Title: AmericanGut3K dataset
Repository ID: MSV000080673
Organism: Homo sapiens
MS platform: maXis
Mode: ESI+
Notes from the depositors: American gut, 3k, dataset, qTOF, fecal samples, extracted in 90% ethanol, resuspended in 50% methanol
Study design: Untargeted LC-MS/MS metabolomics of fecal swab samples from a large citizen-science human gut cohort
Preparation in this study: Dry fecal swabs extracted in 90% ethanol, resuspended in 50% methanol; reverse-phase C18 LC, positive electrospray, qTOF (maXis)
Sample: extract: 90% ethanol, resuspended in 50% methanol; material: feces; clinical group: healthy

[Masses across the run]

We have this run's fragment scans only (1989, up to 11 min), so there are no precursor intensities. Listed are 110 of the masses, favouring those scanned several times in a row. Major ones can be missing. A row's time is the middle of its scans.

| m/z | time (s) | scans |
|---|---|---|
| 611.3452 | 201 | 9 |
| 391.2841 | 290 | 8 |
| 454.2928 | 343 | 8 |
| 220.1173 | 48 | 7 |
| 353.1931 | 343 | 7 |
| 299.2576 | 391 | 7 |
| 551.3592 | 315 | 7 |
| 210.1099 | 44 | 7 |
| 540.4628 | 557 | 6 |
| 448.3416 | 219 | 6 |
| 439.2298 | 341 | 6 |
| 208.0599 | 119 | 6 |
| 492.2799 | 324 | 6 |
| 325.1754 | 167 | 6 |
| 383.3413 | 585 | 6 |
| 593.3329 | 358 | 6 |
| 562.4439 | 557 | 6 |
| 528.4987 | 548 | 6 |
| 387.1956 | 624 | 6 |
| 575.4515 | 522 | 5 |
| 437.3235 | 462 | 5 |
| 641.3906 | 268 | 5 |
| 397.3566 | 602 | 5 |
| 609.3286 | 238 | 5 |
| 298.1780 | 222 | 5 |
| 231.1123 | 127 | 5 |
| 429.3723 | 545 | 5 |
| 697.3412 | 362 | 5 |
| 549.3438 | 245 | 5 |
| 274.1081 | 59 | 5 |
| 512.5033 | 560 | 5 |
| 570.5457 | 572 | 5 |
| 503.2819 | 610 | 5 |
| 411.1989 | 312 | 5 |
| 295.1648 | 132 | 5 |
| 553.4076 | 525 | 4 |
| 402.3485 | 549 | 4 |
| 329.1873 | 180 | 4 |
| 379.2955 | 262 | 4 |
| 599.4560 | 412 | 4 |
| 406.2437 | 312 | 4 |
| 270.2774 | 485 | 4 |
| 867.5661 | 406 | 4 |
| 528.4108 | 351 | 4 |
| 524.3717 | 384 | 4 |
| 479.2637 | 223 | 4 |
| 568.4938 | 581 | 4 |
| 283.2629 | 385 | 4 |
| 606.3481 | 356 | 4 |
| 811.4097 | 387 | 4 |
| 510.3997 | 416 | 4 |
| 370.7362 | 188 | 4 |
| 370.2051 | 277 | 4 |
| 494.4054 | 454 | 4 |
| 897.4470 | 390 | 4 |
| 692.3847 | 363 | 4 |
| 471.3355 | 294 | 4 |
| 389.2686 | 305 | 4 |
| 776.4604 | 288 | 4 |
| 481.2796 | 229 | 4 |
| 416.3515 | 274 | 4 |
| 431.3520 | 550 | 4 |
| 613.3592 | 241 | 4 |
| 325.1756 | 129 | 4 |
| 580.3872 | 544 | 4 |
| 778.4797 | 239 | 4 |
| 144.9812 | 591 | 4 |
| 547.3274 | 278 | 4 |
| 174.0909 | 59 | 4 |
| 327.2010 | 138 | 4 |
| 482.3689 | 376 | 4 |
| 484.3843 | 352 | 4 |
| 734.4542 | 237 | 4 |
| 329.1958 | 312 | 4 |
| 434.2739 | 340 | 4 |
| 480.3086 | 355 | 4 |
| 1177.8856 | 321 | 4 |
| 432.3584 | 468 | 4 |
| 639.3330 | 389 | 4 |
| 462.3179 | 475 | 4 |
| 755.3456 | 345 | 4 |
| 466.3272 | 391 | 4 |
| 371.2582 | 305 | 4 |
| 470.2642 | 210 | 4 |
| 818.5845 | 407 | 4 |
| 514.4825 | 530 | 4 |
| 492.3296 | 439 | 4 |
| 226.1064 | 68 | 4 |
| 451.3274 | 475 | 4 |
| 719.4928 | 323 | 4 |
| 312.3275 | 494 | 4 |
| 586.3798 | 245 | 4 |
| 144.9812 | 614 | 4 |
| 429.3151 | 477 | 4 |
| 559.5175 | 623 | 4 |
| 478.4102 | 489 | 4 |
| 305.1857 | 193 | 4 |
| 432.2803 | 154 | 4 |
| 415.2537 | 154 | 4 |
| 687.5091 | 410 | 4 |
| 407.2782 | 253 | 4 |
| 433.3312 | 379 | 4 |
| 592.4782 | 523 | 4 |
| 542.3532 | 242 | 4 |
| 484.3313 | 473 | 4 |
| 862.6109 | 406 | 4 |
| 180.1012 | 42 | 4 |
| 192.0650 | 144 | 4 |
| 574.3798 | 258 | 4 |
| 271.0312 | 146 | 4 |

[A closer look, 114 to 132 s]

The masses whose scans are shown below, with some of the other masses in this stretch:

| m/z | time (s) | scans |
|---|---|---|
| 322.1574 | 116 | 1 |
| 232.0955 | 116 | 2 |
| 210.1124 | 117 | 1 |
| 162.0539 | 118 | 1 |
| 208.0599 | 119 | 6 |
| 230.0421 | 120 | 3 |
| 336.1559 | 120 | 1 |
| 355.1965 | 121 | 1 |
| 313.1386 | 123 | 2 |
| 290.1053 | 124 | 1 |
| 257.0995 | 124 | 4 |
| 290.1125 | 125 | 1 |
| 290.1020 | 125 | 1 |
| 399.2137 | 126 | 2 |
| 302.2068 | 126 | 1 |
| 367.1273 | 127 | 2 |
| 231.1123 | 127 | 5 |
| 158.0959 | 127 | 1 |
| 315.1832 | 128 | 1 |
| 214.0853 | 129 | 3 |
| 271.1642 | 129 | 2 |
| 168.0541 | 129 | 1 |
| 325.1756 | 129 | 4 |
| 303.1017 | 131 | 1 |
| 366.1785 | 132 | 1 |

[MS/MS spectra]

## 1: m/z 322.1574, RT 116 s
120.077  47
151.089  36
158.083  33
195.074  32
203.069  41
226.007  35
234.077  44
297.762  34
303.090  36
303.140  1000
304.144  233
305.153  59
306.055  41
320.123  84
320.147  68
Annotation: Unknown.

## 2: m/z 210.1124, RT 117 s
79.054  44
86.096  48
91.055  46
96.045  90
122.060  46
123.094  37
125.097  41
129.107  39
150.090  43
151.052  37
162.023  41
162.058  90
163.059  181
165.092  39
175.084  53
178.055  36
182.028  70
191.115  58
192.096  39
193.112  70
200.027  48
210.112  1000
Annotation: C11H16NO3+; most likely C11H15NO3 as [M+H]+. No structure assigned.

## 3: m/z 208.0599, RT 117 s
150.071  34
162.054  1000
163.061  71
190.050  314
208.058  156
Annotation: C10H10NO4+; most likely C10H9NO4 as [M+H]+. No structure assigned. This scan alone may not settle the call.
Possible structures for C10H9NO4 [M+H]+ (probability):
2-(6-hydroxy-2-oxo-1,3-dihydroindol-3-yl)acetic acid, O=C(O)CC1C(=O)Nc2cc(O)ccc21: 0.15
2-(5-hydroxy-2-oxo-1,3-dihydroindol-3-yl)acetic acid, O=C(O)CC1C(=O)Nc2ccc(O)cc21 (in silico): 0.06
other: 0.79
Annotated peaks:
208.058 precursor
190.050 C10H8NO3+ loss of H2O
162.054 C9H8NO2+ loss of CH2O2

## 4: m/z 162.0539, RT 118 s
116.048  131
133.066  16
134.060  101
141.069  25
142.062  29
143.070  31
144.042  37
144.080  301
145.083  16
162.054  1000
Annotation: Composition C9H8NO2+; not identified further. Possibly formed in the source.

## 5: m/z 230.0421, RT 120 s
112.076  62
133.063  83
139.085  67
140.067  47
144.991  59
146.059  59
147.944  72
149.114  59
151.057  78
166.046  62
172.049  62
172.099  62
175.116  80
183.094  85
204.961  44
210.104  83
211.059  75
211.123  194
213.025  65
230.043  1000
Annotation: Elutes with scan 3, and together they fit one molecule, C10H9NO4, as [M+H]+ there and [M+Na]+ here. That would make the ion C10H9NNaO4+.

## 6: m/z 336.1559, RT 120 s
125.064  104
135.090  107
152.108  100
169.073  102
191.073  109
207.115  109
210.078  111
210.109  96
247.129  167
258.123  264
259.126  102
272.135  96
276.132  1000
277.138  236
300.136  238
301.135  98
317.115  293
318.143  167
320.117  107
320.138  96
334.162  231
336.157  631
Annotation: Precursor loses H2O to 318.143. Candidate ion formulas, none certain: C16H22N3O5+, score 0.22.

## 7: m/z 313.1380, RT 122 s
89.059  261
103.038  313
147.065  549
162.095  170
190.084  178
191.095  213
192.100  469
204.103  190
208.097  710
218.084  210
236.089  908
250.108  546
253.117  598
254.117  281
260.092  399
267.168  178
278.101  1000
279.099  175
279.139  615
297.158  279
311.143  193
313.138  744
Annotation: Tentative composition C14H21N2O6+. This scan alone may not settle the call.

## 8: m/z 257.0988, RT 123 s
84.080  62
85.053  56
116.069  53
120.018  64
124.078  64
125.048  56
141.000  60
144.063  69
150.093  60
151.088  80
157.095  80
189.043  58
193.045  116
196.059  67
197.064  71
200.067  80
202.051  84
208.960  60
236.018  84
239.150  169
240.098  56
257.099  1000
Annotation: Small ions: 116.069 C5H10NO2+, 84.080 C5H10N+. Possible markers: 84.080 (lysine or pipecolate immonium).

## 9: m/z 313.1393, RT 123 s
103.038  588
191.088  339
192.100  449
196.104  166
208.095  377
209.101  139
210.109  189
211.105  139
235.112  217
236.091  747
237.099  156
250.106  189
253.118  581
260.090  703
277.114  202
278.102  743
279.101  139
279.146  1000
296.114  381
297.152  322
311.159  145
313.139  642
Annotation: C14H21N2O6+; most likely C14H17NO6 as [M+NH4]+. No structure assigned.
Annotated peaks:
313.139 precursor
278.102 C14H16NO5+ loss of H2O + NH3
260.090 C14H14NO4+ loss of 2 H2O + NH3
253.118 C12H17N2O4+ loss of C2H4O2
250.106 C13H16NO4+ loss of CH5NO2
237.099 C12H15NO4+•
236.091 C12H14NO4+ loss of C2H7NO2
209.101 C8H17O6+ loss of C6H4N2
103.038 C4H7O3+

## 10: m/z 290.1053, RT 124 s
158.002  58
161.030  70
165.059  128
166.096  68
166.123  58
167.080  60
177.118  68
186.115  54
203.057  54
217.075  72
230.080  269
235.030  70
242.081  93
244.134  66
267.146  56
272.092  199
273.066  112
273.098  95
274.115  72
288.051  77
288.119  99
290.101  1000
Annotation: No confident match or formula.

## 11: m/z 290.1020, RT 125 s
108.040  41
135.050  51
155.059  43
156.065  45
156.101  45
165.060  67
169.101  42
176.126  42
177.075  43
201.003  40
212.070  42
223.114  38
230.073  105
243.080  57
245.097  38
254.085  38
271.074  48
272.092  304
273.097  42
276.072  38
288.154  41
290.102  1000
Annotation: Tentative composition C15H16NO5+.

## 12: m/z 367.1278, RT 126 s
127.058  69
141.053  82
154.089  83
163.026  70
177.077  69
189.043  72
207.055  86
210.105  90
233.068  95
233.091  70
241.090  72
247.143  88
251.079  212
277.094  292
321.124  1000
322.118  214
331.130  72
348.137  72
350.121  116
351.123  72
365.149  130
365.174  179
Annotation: C20H19N2O5+; most likely C20H18N2O5 as [M+H]+. No structure assigned. This scan alone may not settle the call.
Annotated peaks:
321.124 C19H17N2O3+ loss of CH2O2
277.094 C14H15NO5+•
251.079 C15H11N2O2+ loss of C5H8O3
233.091 C12H13N2O3+ loss of C8H6O2
207.055 C13H7N2O+ loss of C7H12O4
141.053 C7H9O3+

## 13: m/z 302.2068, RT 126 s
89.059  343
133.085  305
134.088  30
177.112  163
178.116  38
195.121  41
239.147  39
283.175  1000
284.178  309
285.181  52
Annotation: Likely magnesium adduct ion: MgC16H31O2Na+.

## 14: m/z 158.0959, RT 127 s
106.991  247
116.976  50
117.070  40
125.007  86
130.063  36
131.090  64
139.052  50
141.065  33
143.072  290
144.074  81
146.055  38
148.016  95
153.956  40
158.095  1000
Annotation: Tentative composition C11H12N+. Possibly formed in the source.

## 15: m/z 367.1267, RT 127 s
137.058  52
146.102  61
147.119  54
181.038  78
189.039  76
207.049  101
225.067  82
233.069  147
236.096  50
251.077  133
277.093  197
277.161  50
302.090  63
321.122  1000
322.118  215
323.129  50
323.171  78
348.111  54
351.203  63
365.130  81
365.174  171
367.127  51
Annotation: C20H19N2O5+; most likely C20H18N2O5 as [M+H]+. No structure assigned. This scan alone may not settle the call.
Annotated peaks:
367.127 precursor
321.122 C19H17N2O3+ loss of CH2O2
277.093 C14H15NO5+•
251.077 C12H13NO5+•
233.069 C15H9N2O+ loss of C5H10O4

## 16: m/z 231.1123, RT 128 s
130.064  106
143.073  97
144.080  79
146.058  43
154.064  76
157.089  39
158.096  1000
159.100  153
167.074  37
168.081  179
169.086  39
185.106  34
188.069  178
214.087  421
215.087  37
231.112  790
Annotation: C13H14N2O2, seen as [M+H]+. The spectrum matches Tetrahydroharman-3-carboxylic acid, C1(C)NC(C(=O)O)Cc2c1[nH]c1ccccc21 (MSI level 2). Belongs to Harmala alkaloids.
Annotated peaks:
231.112 precursor
214.087 C13H12NO2+ loss of NH3
188.069 C11H10NO2+ loss of C2H5N
185.106 C12H13N2+ loss of CH2O2
168.081 C12H10N+ loss of CH5NO2
158.096 C11H12N+ loss of C2H3NO2
154.064 C11H8N+ loss of C2H7NO2
144.080 C10H10N+ loss of C3H5NO2
130.064 C9H8N+ indolylmethyl (quinolinium)

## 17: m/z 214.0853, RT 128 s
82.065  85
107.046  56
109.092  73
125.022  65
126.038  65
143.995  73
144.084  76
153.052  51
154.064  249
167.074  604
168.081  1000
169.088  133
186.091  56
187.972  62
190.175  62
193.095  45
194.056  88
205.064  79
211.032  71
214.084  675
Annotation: Comes out with scan 16, and the two masses fit one molecule, C13H14N2O2, as [M+H]+ there and [M+H-NH3]+ here. The ion is then C13H12NO2+.
Annotated peaks:
214.084 precursor
186.091 C12H12NO+ loss of CO
169.088 C12H11N+•
168.081 C12H10N+ loss of CH2O2
154.064 C11H8N+ loss of C2H4O2
82.065 C5H8N+ loss of C8H4O2

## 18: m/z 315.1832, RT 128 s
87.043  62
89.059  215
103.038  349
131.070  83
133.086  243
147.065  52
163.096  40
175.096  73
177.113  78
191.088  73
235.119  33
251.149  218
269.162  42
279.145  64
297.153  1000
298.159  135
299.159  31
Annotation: Likely magnesium adduct ion: MgC15H31O3S+.

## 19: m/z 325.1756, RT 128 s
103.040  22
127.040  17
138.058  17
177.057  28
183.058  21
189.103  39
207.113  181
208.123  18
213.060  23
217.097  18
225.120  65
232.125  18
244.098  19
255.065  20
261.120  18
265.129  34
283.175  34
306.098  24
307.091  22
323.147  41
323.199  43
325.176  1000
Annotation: Tentative composition C16H25N2O5+. This scan alone may not settle the call.

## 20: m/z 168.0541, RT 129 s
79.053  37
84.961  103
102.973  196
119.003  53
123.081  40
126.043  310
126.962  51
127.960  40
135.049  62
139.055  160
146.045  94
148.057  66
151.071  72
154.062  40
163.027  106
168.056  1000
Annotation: Precursor loses C2H2O to 126.043.

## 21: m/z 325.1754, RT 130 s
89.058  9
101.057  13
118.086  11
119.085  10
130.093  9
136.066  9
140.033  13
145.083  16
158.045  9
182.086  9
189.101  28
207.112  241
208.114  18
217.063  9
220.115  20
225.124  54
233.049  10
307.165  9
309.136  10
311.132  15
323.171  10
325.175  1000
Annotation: C16H25N2O5+; most likely C16H24N2O5 as [M+H]+. No structure assigned.
Annotated peaks:
325.175 precursor
225.124 C11H17N2O3+ loss of C5H8O2
207.112 C11H15N2O2+ loss of C5H10O3
189.101 C11H13N2O+ loss of C5H12O4
119.085 C9H11+
118.086 C5H12NO2+

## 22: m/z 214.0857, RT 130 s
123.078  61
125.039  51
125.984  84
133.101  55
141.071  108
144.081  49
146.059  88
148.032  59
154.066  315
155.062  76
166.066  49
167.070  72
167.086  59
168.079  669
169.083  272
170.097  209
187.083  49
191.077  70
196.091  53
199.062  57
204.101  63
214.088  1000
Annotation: Elutes with scan 16, and together they fit one molecule, C13H14N2O2, as [M+H]+ there and [M+H-NH3]+ here. Going by this scan only: Precursor loses CH2O2 to 168.079. Small ions: 170.097 C12H12N+, 144.081 C10H10N+, 133.101 C10H13+.

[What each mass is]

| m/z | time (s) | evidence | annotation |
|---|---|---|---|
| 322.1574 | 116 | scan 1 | unknown |
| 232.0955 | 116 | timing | probably [M+Na]+ of the molecule that gives 210.1124 (C11H15NO3) |
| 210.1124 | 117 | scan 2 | probably C11H15NO3 [M+H]+ |
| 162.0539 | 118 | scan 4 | probably C9H8NO2+ |
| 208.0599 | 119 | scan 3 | probably C10H9NO4 [M+H]+ |
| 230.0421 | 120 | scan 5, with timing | probably [M+Na]+ of the molecule that gives 208.0599 (C10H9NO4) |
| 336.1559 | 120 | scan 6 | unknown |
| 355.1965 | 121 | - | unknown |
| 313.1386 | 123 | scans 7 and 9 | probably C14H17NO6 [M+NH4]+ |
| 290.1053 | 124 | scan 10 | unknown |
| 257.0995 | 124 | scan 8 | unknown |
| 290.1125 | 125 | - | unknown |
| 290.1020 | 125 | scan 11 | tentatively C15H16NO5+ |
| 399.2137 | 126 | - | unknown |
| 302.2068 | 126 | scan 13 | probably a magnesium adduct ion |
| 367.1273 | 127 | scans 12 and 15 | probably C20H18N2O5 [M+H]+ |
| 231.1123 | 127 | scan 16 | putatively Tetrahydroharman-3-carboxylic acid, C13H14N2O2 [M+H]+ |
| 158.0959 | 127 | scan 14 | tentatively C11H12N+ |
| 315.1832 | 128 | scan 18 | probably a magnesium adduct ion |
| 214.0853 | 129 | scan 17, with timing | probably [M+H-NH3]+ of the molecule that gives 231.1123 (putatively Tetrahydroharman-3-carboxylic acid) |
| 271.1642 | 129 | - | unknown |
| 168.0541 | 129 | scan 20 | unknown |
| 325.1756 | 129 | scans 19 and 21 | probably C16H24N2O5 [M+H]+ |
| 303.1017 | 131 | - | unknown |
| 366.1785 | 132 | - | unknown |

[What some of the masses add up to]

- At 117 s, 2 masses probably come from one molecule, C11H15NO3: 210.1124 [M+H]+ and 232.0955 [M+Na]+.
- At 119 s, 2 masses probably come from one molecule, C10H9NO4: 208.0599 [M+H]+ and 230.0421 [M+Na]+.
- At 127 s, 2 masses probably come from one molecule, putatively Tetrahydroharman-3-carboxylic acid (C13H14N2O2): 231.1123 [M+H]+ and 214.0853 [M+H-NH3]+.